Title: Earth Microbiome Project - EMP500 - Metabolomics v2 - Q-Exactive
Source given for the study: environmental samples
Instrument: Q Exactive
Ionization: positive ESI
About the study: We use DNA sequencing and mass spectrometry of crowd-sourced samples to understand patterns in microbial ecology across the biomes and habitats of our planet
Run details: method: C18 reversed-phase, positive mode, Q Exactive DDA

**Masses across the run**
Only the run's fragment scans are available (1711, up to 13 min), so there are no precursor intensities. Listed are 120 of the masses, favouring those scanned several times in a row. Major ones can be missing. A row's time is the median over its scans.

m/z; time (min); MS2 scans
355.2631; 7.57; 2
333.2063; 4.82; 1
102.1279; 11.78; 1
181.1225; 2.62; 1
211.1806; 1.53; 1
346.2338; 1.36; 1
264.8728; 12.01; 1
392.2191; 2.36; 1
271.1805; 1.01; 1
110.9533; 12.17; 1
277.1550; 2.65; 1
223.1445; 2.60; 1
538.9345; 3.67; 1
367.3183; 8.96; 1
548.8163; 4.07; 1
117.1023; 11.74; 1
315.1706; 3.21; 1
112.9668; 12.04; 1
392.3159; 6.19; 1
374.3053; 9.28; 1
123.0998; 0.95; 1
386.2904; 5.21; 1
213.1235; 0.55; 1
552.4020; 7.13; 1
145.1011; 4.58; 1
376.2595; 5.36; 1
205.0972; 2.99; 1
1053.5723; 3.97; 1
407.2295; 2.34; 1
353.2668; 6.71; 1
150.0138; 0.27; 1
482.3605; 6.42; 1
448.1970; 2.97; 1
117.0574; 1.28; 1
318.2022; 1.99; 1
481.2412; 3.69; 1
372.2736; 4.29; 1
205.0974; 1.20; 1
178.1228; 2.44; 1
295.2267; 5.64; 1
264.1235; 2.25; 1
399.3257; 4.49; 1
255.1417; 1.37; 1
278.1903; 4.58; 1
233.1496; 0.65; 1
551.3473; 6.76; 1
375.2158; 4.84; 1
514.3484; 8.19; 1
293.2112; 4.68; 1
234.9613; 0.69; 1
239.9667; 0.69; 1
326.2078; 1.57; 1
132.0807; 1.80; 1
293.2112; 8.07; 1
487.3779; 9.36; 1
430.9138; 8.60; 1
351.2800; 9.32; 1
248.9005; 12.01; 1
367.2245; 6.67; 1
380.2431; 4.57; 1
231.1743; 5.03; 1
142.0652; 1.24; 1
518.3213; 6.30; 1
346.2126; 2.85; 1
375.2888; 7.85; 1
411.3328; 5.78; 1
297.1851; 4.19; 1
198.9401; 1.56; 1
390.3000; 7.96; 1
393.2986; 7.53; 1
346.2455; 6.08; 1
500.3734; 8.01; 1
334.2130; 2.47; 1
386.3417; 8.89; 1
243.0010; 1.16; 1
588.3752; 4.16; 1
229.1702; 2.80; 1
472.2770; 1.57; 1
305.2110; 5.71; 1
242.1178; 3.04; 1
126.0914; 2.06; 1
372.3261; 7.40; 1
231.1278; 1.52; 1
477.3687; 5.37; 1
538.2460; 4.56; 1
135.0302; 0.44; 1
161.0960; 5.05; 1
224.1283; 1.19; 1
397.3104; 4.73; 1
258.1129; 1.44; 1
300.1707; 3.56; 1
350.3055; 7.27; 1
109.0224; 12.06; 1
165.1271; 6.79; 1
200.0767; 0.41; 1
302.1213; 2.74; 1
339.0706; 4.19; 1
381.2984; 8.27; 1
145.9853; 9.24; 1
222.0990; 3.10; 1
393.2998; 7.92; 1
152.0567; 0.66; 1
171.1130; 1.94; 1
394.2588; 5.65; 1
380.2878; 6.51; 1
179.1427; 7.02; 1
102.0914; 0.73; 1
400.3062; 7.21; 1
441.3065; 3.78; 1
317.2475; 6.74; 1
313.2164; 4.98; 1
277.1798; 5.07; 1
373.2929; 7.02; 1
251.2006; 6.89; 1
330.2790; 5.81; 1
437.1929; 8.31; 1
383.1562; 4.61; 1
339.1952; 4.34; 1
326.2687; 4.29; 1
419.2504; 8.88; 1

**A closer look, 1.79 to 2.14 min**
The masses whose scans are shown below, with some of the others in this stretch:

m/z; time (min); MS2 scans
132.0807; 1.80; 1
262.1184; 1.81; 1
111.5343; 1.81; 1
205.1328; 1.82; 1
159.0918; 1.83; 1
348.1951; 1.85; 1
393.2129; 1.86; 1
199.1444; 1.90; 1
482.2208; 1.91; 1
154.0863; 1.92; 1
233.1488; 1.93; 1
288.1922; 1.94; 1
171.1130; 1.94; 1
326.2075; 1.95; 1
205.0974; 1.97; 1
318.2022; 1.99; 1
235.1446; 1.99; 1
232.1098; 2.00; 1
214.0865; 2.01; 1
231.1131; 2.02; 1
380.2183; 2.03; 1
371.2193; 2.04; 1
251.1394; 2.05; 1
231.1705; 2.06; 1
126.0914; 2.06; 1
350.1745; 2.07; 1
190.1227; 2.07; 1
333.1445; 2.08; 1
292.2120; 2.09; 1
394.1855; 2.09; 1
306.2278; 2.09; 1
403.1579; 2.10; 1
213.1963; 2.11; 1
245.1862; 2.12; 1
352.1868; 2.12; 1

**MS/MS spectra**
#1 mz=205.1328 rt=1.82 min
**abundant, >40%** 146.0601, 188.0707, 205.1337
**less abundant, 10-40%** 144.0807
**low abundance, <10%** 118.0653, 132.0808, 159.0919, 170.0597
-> Putatively Psilocin (C12H16N2O, [M+H]+): CN(C)CCc1c[nH]c2cccc(O)c12 Regioisomers cannot be ruled out by MS2. Belongs to Organoheterocyclic compounds / Indoles and derivatives.
Annotated peaks: m/z 205.1337 C12H17N2O+ precursor; m/z 159.0919 C10H11N2+; m/z 146.0601 C9H8NO+; m/z 144.0807 C10H10N+; m/z 132.0808 C9H10N+; m/z 118.0653 C8H8N+

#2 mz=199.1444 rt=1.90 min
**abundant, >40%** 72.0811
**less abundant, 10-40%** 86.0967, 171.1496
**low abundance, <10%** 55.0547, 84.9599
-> Ion formula C10H19N2O2+; adduct and structure open.
Candidates, with the chance of each: 0.20 3,6-Diisopropylpiperazine-2,5-dione, CC(C)C1NC(=O)C(C(C)C)NC1=O as [M+H]+; 0.06 Valylvaline, CC(C)C(N)C(=O)NC(C(=O)O)C(C)C as [M+H-H2O]+; 0.04 3-propan-2-yl-6-propylpiperazine-2,5-dione, CCCC1NC(=O)C(C(C)C)NC1=O as [M+H]+; 0.70 something else
Annotated peaks: m/z 171.1496 C9H19N2O+; m/z 86.0967 C5H12N+; m/z 72.0811 C4H10N+

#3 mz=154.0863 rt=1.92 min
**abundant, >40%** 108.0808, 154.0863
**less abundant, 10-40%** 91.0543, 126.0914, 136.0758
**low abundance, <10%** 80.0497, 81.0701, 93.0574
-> Ion formula C8H12NO2+; adduct and structure open.
Annotated peaks: m/z 154.0863 C8H12NO2+ precursor; m/z 136.0758 C8H10NO+; m/z 126.0914 C7H12NO+; m/z 108.0808 C7H10N+; m/z 91.0543 C7H7+; m/z 81.0701 C6H9+

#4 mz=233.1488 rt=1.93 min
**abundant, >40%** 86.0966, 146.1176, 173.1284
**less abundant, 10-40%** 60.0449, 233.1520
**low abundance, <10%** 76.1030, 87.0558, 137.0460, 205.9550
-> C10H21N2O4+; most likely C10H20N2O4 as [M+H]+. No structure assigned. Likely class: Carboxylic acids and derivatives.
Candidates for C10H20N2O4 [M+H]+, with the chance of each: 0.12 CCC(C)C(NC(=O)C(N)CO)C(=O)OC (in silico); 0.88 something else
Annotated peaks: m/z 233.1520 C10H21N2O4+ precursor; m/z 173.1284 C8H17N2O2+; m/z 146.1176 C7H16NO2+; m/z 87.0558 C3H7N2O+; m/z 86.0966 C5H12N+; m/z 60.0449 C2H6NO+

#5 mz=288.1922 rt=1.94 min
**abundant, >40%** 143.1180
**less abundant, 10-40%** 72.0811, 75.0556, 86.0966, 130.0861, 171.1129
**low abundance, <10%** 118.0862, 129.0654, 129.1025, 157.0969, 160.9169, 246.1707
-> C13H26N3O4+; most likely C13H25N3O4 as [M+H]+. No structure assigned.
Candidates for C13H25N3O4 [M+H]+, with the chance of each: 0.23 Gly-Ile-Val, CCC(C)C(NC(=O)CN)C(=O)NC(C(=O)O)C(C)C; 0.07 Gly-Leu-Val, CC(C)CC(NC(=O)CN)C(=O)NC(C(=O)O)C(C)C; 0.70 something else
Annotated peaks: m/z 246.1707 C12H24NO4+; m/z 171.1129 C8H15N2O2+; m/z 143.1180 C7H15N2O+; m/z 130.0861 C6H12NO2+; m/z 129.1025 C6H13N2O+; m/z 118.0862 C5H12NO2+; m/z 86.0966 C5H12N+; m/z 75.0556 C2H7N2O+; m/z 72.0811 C4H10N+

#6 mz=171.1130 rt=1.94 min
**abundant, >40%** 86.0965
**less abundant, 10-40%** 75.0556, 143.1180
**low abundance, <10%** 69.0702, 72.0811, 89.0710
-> Ion formula C8H15N2O2+; adduct and structure open. Likely class: Carboxylic acids and derivatives.
Annotated peaks: m/z 143.1180 C7H15N2O+; m/z 86.0965 C5H12N+; m/z 75.0556 C2H7N2O+; m/z 69.0702 C5H9+

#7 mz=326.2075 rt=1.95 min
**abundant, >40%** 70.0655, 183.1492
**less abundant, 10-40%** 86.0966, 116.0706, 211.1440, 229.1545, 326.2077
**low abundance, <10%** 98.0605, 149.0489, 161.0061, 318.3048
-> C16H28N3O4+; most likely C16H27N3O4 as [M+H]+. No structure assigned. Likely class: Carboxylic acids and derivatives.
Candidates for C16H27N3O4 [M+H]+, with the chance of each: 0.21 Pro-Leu-Pro, CC(C)CC(NC(=O)C1CCCN1)C(=O)N1CCCC1C(=O)O; 0.18 Pro-Ile-Pro, CCC(C)C(NC(=O)C1CCCN1)C(=O)N1CCCC1C(=O)O; 0.61 something else
Annotated peaks: m/z 326.2077 C16H28N3O4+ precursor; m/z 229.1545 C11H21N2O3+; m/z 211.1440 C11H19N2O2+; m/z 183.1492 C10H19N2O+; m/z 116.0706 C5H10NO2+; m/z 86.0966 C5H12N+; m/z 70.0655 C4H8N+

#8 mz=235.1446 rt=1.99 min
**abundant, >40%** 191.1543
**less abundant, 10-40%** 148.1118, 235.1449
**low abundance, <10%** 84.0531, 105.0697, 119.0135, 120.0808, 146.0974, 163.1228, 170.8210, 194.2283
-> C13H19N2O2+; most likely C13H18N2O2 as [M+H]+. No structure assigned. Likely class: Diazinanes.
Annotated peaks: m/z 235.1449 C13H19N2O2+ precursor; m/z 191.1543 C12H19N2+; m/z 163.1228 C10H15N2+; m/z 148.1118 C10H14N+

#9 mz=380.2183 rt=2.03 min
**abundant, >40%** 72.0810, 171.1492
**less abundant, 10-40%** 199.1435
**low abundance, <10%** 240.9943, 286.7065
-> Ion formula C19H30N3O5+; adduct and structure open.
Candidates for C19H29N3O5 [M+H]+, with the chance of each: 0.19 Val-Val-Tyr, CC(C)C(N)C(=O)NC(C(=O)NC(Cc1ccc(O)cc1)C(=O)O)C(C)C; 0.09 CCCC(N)C(=O)NC(C(=O)NC(Cc1ccc(O)cc1)C(=O)O)C(C)C (in silico); 0.04 CC(C)C(N)C(=O)NC(C(=O)NC(Cc1cccc(O)c1)C(=O)O)C(C)C (in silico); 0.68 something else
Annotated peaks: m/z 199.1435 C10H19N2O2+; m/z 171.1492 C9H19N2O+; m/z 72.0810 C4H10N+

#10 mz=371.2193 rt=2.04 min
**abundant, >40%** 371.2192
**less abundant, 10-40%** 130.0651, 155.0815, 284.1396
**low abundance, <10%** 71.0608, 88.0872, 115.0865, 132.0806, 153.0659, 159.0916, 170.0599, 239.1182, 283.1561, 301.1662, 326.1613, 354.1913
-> Ion formula probably C19H27N6O2+.
Annotated peaks: m/z 371.2192 C19H27N6O2+ precursor; m/z 326.1613 C17H20N5O2+; m/z 301.1662 C16H21N4O2+; m/z 284.1396 C16H18N3O2+; m/z 283.1561 C16H19N4O+; m/z 170.0599 C11H8NO+; m/z 159.0916 C10H11N2+; m/z 155.0815 C7H11N2O2+; m/z 153.0659 C7H9N2O2+; m/z 132.0806 C9H10N+; m/z 130.0651 C9H8N+; m/z 115.0865 C5H11N2O+; m/z 88.0872 C3H10N3+; m/z 71.0608 C3H7N2+

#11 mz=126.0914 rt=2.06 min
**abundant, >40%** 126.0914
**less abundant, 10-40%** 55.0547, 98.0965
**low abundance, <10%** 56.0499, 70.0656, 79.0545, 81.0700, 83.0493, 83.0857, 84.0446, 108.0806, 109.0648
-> Ion formula C7H12NO+; adduct and structure open.
Annotated peaks: m/z 126.0914 C7H12NO+ precursor; m/z 109.0648 C7H9O+; m/z 108.0806 C7H10N+; m/z 98.0965 C6H12N+; m/z 84.0446 C4H6NO+; m/z 83.0857 C6H11+; m/z 83.0493 C5H7O+; m/z 81.0700 C6H9+; m/z 79.0545 C6H7+; m/z 70.0656 C4H8N+; m/z 56.0499 C3H6N+; m/z 55.0547 C4H7+

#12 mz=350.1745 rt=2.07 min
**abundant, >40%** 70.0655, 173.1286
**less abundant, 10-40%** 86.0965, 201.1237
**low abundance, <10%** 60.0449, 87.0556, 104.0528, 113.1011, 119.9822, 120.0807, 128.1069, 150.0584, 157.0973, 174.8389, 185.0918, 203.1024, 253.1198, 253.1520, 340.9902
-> C14H28N3O5S+; most likely C14H27N3O5S as [M+H]+. No structure assigned. Likely class: Carboxylic acids and derivatives.
Annotated peaks: m/z 203.1024 C8H15N2O4+; m/z 201.1237 C9H17N2O3+; m/z 185.0918 C8H13N2O3+; m/z 173.1286 C8H17N2O2+; m/z 157.0973 C7H13N2O2+; m/z 150.0584 C5H12NO2S+; m/z 128.1069 C7H14NO+; m/z 120.0807 C8H10N+; m/z 104.0528 C4H10NS+; m/z 87.0556 C3H7N2O+; m/z 86.0965 C5H12N+; m/z 70.0655 C4H8N+; m/z 60.0449 C2H6NO+

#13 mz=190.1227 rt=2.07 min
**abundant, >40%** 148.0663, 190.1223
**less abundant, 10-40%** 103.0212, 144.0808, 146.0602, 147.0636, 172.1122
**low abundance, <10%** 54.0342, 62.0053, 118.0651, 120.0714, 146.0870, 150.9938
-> Ion formula C12H16NO+; adduct and structure open.

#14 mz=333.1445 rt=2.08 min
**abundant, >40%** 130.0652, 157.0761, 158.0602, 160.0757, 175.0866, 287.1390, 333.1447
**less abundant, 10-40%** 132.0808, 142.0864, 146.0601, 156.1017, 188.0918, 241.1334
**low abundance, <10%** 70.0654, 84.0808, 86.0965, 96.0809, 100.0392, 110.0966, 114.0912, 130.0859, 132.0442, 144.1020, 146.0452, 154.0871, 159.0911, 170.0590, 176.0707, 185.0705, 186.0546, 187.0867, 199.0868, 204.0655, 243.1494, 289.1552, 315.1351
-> C17H21N2O5+; most likely C17H20N2O5 as [M+H]+. No structure assigned.
Candidates for C17H20N2O5 [M+H]+, with the chance of each: 0.12 CC(C)CC1(C(=O)O)NC(C(=O)O)CC12C(=O)Nc1ccccc12 (in silico); 0.88 something else
Annotated peaks: m/z 333.1447 C17H21N2O5+ precursor; m/z 289.1552 C16H21N2O3+; m/z 287.1390 C16H19N2O3+; m/z 243.1494 C15H19N2O+; m/z 241.1334 C15H17N2O+; m/z 204.0655 C11H10NO3+; m/z 188.0918 C8H14NO4+; m/z 187.0867 C11H11N2O+; m/z 185.0705 C11H9N2O+; m/z 176.0707 C10H10NO2+; m/z 175.0866 C10H11N2O+; m/z 160.0757 C10H10NO+; m/z 158.0602 C10H8NO+; m/z 157.0761 C10H9N2+; m/z 156.1017 C8H14NO2+; m/z 146.0601 C9H8NO+; m/z 142.0864 C7H12NO2+; m/z 132.0808 C9H10N+; m/z 132.0442 C8H6NO+; m/z 130.0652 C9H8N+; m/z 110.0966 C7H12N+; m/z 96.0809 C6H10N+; m/z 86.0965 C5H12N+

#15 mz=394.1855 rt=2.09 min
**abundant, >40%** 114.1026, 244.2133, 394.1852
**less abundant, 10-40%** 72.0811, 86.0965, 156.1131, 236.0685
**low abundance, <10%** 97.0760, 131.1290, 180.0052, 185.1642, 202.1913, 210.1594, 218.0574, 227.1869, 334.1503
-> Fragments with one fitting formula: 156.1131 C7H14N3O+, 131.1290 C5H15N4+, 114.1026 C5H12N3+, 97.0760 C5H9N2+, 86.0965 C5H12N+, 72.0811 C4H10N+. Often a marker: 86.0965 (leucine or isoleucine immonium); isomers are possible.

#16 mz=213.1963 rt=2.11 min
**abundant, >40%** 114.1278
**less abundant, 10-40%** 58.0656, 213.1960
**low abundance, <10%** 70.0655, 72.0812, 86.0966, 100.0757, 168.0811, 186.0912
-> Ion formula C12H25N2O+; adduct and structure open.
Annotated peaks: m/z 213.1960 C12H25N2O+ precursor; m/z 114.1278 C7H16N+; m/z 100.0757 C5H10NO+; m/z 86.0966 C5H12N+; m/z 72.0812 C4H10N+; m/z 70.0655 C4H8N+; m/z 58.0656 C3H8N+

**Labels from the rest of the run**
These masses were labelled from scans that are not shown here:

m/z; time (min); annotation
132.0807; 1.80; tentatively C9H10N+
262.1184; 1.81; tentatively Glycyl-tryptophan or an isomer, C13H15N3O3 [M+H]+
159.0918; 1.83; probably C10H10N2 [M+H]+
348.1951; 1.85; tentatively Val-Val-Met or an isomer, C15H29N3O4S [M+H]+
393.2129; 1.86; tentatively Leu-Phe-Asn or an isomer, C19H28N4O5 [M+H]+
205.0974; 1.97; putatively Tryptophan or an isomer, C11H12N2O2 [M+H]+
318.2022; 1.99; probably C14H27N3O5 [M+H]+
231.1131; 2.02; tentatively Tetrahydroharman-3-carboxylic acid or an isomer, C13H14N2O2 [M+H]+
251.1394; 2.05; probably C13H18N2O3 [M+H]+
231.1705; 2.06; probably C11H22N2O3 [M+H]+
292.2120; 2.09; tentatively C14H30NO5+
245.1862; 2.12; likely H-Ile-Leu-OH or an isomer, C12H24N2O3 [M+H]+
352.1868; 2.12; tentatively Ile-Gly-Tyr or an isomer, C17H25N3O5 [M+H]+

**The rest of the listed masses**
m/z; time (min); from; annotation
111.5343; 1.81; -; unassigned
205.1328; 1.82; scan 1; putatively Psilocin, C12H16N2O [M+H]+
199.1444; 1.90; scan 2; C10H19N2O2+
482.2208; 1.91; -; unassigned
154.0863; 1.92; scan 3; C8H12NO2+
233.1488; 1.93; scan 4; probably C10H20N2O4 [M+H]+
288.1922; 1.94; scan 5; probably C13H25N3O4 [M+H]+
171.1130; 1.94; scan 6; C8H15N2O2+
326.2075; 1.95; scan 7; probably C16H27N3O4 [M+H]+
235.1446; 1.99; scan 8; probably C13H18N2O2 [M+H]+
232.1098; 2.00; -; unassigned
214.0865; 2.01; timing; probably [M+H-NH3]+ of the molecule that gives 231.1131 (tentatively Tetrahydroharman-3-carboxylic acid or an isomer)
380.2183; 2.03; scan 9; C19H30N3O5+
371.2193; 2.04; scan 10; tentatively C19H27N6O2+
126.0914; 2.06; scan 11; C7H12NO+
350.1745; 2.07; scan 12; probably C14H27N3O5S [M+H]+
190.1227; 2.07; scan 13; probably C12H16NO+
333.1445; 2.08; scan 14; probably C17H20N2O5 [M+H]+
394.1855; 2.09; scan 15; unassigned
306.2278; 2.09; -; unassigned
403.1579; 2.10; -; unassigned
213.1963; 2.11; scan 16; C12H25N2O+

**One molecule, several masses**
- At 2.02 min, 2 masses probably come from one molecule, tentatively Tetrahydroharman-3-carboxylic acid or an isomer (C13H14N2O2): 231.1131 [M+H]+ and 214.0865 [M+H-NH3]+.